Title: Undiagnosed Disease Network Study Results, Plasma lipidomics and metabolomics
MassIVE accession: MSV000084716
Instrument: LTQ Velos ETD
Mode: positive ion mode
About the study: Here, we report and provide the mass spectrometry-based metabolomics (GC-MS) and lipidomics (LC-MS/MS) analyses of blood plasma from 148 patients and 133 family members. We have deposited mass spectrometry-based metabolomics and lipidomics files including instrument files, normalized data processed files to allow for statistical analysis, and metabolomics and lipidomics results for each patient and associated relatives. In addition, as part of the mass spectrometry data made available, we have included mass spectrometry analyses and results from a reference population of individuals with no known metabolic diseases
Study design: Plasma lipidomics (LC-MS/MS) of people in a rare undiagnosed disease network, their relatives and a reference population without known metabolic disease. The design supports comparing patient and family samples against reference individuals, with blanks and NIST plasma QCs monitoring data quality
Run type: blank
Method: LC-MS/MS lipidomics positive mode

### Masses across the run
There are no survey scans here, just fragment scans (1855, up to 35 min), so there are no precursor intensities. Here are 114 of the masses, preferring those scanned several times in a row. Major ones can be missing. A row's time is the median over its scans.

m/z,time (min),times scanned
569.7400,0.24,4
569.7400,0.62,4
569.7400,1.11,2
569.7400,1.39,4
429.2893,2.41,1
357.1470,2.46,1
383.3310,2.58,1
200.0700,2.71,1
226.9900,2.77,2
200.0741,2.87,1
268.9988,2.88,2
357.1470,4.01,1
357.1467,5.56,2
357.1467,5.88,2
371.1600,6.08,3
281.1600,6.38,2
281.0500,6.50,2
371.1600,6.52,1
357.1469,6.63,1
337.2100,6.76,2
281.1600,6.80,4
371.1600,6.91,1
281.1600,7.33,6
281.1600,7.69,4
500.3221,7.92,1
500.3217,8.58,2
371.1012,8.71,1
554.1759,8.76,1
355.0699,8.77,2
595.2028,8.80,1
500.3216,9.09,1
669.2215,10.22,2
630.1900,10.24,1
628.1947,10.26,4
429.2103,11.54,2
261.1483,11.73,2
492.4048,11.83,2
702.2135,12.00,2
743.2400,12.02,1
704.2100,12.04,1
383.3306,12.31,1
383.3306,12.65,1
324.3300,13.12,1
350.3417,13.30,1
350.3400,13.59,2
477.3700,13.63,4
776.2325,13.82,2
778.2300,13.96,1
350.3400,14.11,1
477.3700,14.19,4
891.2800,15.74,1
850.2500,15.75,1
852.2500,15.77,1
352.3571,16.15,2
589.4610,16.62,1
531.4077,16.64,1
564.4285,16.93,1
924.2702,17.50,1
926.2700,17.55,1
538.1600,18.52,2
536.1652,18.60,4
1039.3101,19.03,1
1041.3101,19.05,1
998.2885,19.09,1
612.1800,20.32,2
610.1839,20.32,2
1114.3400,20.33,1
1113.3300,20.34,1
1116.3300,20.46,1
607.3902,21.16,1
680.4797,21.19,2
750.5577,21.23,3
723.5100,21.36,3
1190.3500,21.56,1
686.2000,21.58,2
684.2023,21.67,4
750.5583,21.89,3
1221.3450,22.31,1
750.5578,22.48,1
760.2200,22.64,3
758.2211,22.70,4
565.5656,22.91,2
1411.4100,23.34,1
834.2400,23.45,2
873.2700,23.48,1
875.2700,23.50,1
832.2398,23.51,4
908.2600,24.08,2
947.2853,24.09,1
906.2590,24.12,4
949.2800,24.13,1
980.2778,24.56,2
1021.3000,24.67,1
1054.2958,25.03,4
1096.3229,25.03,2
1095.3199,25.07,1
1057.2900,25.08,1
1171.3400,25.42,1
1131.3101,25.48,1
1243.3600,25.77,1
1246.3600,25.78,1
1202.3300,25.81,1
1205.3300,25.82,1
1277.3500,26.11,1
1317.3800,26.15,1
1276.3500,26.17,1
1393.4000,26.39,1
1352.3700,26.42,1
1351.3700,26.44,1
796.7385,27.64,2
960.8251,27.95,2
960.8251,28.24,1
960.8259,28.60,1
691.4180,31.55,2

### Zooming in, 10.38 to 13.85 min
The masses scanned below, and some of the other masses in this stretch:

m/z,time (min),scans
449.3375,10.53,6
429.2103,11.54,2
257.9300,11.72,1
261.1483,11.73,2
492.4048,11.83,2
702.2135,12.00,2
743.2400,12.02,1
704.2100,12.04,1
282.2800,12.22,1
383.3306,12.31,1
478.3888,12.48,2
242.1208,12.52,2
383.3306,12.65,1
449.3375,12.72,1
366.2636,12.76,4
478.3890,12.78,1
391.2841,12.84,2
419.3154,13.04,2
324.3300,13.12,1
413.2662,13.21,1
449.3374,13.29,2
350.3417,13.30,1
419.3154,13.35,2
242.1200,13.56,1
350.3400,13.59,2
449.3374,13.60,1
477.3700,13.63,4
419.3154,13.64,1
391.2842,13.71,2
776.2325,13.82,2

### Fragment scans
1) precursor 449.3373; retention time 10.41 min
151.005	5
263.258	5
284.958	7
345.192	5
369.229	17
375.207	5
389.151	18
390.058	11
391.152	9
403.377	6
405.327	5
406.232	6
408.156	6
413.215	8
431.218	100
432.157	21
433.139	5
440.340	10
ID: Ion formula probably C26H45N2O4+. A better scan would help confirm this. Some main peaks are unassigned, so the spectrum may be mixed.

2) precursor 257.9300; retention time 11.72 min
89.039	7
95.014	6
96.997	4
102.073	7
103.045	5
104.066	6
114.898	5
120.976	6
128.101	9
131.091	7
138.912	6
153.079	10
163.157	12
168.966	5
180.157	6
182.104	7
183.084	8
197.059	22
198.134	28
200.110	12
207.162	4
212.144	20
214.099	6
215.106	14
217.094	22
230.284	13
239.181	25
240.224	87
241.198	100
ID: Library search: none. Formula: undetermined.

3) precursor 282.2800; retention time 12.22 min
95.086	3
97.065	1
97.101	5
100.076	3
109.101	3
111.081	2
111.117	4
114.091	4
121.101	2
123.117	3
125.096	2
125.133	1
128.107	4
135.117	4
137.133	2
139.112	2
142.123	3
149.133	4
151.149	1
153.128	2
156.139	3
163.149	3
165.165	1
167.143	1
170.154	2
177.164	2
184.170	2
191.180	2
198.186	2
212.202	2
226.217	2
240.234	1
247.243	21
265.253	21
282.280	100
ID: Tentatively the lipid FA 18:1 amide (C18H35NO, [M+H]+). Confidence 0.57.
Fragment ions:
m/z 282.280 C18H36NO+ precursor
m/z 265.253 C18H33O+
m/z 247.243 C18H31+
m/z 226.217 C14H28NO+
m/z 212.202 C13H26NO+
m/z 198.186 C12H24NO+
m/z 184.170 C11H22NO+
m/z 170.154 C10H20NO+
m/z 167.143 C11H19O+
m/z 165.165 C12H21+
m/z 156.139 C9H18NO+
m/z 153.128 C10H17O+
m/z 151.149 C11H19+
m/z 149.133 C11H17+
m/z 142.123 C8H16NO+
m/z 139.112 C9H15O+
m/z 137.133 C10H17+
m/z 135.117 C10H15+
m/z 128.107 C7H14NO+
m/z 125.133 C9H17+
m/z 125.096 C8H13O+
m/z 123.117 C9H15+
m/z 121.101 C9H13+
m/z 114.091 C6H12NO+
m/z 111.117 C8H15+
m/z 111.081 C7H11O+
m/z 109.101 C8H13+
m/z 100.076 C5H10NO+
m/z 97.101 C7H13+
m/z 97.065 C6H9O+
m/z 95.086 C7H11+

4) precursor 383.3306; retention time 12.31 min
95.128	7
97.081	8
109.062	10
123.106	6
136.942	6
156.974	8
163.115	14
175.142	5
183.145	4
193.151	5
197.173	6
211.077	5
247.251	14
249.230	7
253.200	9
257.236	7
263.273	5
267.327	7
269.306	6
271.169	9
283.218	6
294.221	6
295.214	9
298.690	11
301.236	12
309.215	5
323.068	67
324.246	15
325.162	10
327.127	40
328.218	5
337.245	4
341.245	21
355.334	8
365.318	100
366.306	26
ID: Ion formula probably C27H43O+. Some main peaks are unassigned, so the spectrum may be mixed.

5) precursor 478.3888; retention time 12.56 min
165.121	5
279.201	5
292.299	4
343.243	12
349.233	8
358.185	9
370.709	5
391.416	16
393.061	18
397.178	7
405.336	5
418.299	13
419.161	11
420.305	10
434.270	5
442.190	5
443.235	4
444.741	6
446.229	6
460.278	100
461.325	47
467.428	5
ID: Ion formula probably C29H52NO4+. A better scan would help confirm this. Some main peaks are unassigned, so the spectrum may be mixed.

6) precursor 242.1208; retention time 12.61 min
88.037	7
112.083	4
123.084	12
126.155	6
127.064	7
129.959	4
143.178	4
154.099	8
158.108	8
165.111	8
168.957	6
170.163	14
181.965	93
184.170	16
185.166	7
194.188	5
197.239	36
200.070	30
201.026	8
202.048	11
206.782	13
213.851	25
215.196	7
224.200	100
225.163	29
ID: Ion formula probably C12H20NO2S+. A better scan would help confirm this. Some main peaks are unassigned, so the spectrum may be mixed.

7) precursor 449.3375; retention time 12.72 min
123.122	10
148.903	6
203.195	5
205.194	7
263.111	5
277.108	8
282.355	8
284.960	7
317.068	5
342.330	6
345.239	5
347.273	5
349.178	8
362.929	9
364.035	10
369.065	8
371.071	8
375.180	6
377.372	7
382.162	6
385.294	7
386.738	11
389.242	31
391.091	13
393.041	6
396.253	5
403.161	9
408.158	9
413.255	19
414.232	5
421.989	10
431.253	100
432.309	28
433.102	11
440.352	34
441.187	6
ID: Ion formula probably C26H45N2O4+. Some main peaks are unassigned, so the spectrum may be mixed.

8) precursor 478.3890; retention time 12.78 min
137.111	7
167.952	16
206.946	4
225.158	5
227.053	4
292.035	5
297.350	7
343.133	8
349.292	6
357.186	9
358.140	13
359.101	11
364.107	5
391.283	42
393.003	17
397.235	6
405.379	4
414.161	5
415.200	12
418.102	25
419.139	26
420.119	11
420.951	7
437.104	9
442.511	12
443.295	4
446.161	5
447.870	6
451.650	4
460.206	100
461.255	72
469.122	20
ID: Ion formula probably C29H52NO4+. Some main peaks are unassigned, so the spectrum may be mixed.

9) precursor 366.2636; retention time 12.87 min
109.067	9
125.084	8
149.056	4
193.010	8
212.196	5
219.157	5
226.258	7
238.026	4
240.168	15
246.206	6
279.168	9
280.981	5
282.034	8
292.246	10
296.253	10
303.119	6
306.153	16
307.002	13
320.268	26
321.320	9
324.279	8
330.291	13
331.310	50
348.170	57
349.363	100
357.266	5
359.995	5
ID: Ion formula probably C21H36NO4+. Some main peaks are unassigned, so the spectrum may be mixed.

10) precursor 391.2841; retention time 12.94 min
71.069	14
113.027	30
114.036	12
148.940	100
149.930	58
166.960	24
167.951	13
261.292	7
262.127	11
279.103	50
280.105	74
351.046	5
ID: Ion formula probably C24H39O4+. A better scan would help confirm this. Some main peaks are unassigned, so the spectrum may be mixed.

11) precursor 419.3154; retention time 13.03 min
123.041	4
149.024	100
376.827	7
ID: Likely formula C26H42O4 ([M+H]+, ion C26H43O4+). Confidence 0.71. Class: Benzene and substituted derivatives.
Structure candidates for C26H42O4 [M+H]+, most likely first:
Diisononyl phthalate, CC(C)CCCCCCOC(=O)c1ccccc1C(=O)OCCCCCCC(C)C, p=9%
Octyl decyl phthalate, CCCCCCCCCCOC(=O)c1ccccc1C(=O)OCCCCCCCC, p=5%
Di(2-nonyl) phthalate, CCCCCCCC(C)OC(=O)c1ccccc1C(=O)OC(C)CCCCCCC, p=4%
Dinonyl phthalate, CCCCCCCCCOC(=O)c1ccccc1C(=O)OCCCCCCCCC, p=3%
other, p=79%
Fragment ions:
m/z 149.024 C8H5O3+

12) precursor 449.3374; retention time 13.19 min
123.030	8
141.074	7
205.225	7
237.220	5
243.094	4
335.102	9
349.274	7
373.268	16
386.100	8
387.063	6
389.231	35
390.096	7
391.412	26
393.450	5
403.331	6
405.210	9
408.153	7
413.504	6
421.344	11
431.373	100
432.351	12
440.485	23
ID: Ion formula probably C26H45N2O4+. A better scan would help confirm this. Some main peaks are unassigned, so the spectrum may be mixed.

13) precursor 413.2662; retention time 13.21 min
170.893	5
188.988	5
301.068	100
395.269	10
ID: Ion formula probably C24H38NaO4+. A better scan would help confirm this. Some main peaks are unassigned, so the spectrum may be mixed.

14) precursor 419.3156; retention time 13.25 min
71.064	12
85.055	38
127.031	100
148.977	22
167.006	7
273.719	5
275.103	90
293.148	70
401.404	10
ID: The ion is C26H43O4+. A better scan would help confirm this. Some main peaks are unassigned, so the spectrum may be mixed.

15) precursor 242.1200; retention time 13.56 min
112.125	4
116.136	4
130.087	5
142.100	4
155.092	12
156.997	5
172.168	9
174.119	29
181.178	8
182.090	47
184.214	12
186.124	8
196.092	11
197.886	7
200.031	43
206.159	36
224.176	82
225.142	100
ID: Ion formula probably C12H20NO2S+. A better scan would help confirm this. Some main peaks are unassigned, so the spectrum may be mixed.

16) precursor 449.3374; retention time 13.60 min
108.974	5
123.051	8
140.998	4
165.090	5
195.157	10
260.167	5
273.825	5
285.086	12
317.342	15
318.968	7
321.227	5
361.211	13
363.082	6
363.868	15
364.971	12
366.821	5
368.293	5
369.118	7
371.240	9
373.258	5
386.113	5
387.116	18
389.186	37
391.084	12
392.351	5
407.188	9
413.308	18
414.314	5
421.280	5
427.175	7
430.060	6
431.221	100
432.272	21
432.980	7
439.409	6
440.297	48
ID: Ion formula probably C26H45N2O4+. A better scan would help confirm this. Some main peaks are unassigned, so the spectrum may be mixed.

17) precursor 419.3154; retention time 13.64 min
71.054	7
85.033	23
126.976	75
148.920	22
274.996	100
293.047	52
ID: Ion formula probably C26H43O4+. A better scan would help confirm this. Some main peaks are unassigned, so the spectrum may be mixed.

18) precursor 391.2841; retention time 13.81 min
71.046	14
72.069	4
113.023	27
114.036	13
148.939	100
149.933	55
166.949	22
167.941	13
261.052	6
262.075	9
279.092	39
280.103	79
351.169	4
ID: The ion is C24H39O4+. A better scan would help confirm this. Some main peaks are unassigned, so the spectrum may be mixed.

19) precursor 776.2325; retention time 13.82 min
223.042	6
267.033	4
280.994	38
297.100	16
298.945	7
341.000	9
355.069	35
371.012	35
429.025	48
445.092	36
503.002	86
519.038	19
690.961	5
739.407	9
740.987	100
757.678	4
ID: Reads as siloxane background ion. A better scan would help confirm this. Confidence 0.93.

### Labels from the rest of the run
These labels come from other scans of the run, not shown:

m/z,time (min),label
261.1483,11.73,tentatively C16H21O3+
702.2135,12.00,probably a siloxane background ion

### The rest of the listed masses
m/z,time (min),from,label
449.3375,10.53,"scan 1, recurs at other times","tentatively C26H45N2O4+ (the spectrum may be mixed) (perhaps background, or a peak's tail)"
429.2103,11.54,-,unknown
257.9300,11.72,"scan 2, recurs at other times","unknown (perhaps background, or a peak's tail)"
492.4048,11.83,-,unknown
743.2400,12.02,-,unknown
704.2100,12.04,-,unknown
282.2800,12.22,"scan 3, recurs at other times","tentatively FA 18:1 amide, C18H35NO [M+H]+, usually a lab contaminant (perhaps background, or a peak's tail)"
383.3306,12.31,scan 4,tentatively C27H43O+ (the spectrum may be mixed)
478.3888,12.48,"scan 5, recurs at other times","tentatively C29H52NO4+ (the spectrum may be mixed) (perhaps background, or a peak's tail)"
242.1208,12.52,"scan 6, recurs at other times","tentatively C12H20NO2S+ (the spectrum may be mixed) (perhaps background, or a peak's tail)"
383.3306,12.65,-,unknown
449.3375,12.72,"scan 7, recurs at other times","tentatively C26H45N2O4+ (the spectrum may be mixed) (perhaps background, or a peak's tail)"
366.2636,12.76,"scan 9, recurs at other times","tentatively C21H36NO4+ (the spectrum may be mixed) (perhaps background, or a peak's tail)"
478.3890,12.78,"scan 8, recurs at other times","tentatively C29H52NO4+ (the spectrum may be mixed) (perhaps background, or a peak's tail)"
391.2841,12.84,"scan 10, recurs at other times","tentatively C24H39O4+ (the spectrum may be mixed) (perhaps background, or a peak's tail)"
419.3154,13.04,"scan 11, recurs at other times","probably C26H42O4 [M+H]+ (perhaps background, or a peak's tail)"
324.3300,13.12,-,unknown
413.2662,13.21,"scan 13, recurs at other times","tentatively C24H38NaO4+ (the spectrum may be mixed) (perhaps background, or a peak's tail)"
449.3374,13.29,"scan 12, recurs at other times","tentatively C26H45N2O4+ (the spectrum may be mixed) (perhaps background, or a peak's tail)"
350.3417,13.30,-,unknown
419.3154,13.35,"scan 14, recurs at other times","probably C26H43O4+ (the spectrum may be mixed) (perhaps background, or a peak's tail)"
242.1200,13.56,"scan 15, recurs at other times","tentatively C12H20NO2S+ (the spectrum may be mixed) (perhaps background, or a peak's tail)"
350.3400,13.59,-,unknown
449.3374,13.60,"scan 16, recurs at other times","tentatively C26H45N2O4+ (the spectrum may be mixed) (perhaps background, or a peak's tail)"
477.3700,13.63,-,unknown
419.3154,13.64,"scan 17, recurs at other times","tentatively C26H43O4+ (the spectrum may be mixed) (perhaps background, or a peak's tail)"
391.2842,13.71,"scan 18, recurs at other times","probably C24H39O4+ (the spectrum may be mixed) (perhaps background, or a peak's tail)"
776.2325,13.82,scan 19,probably a siloxane background ion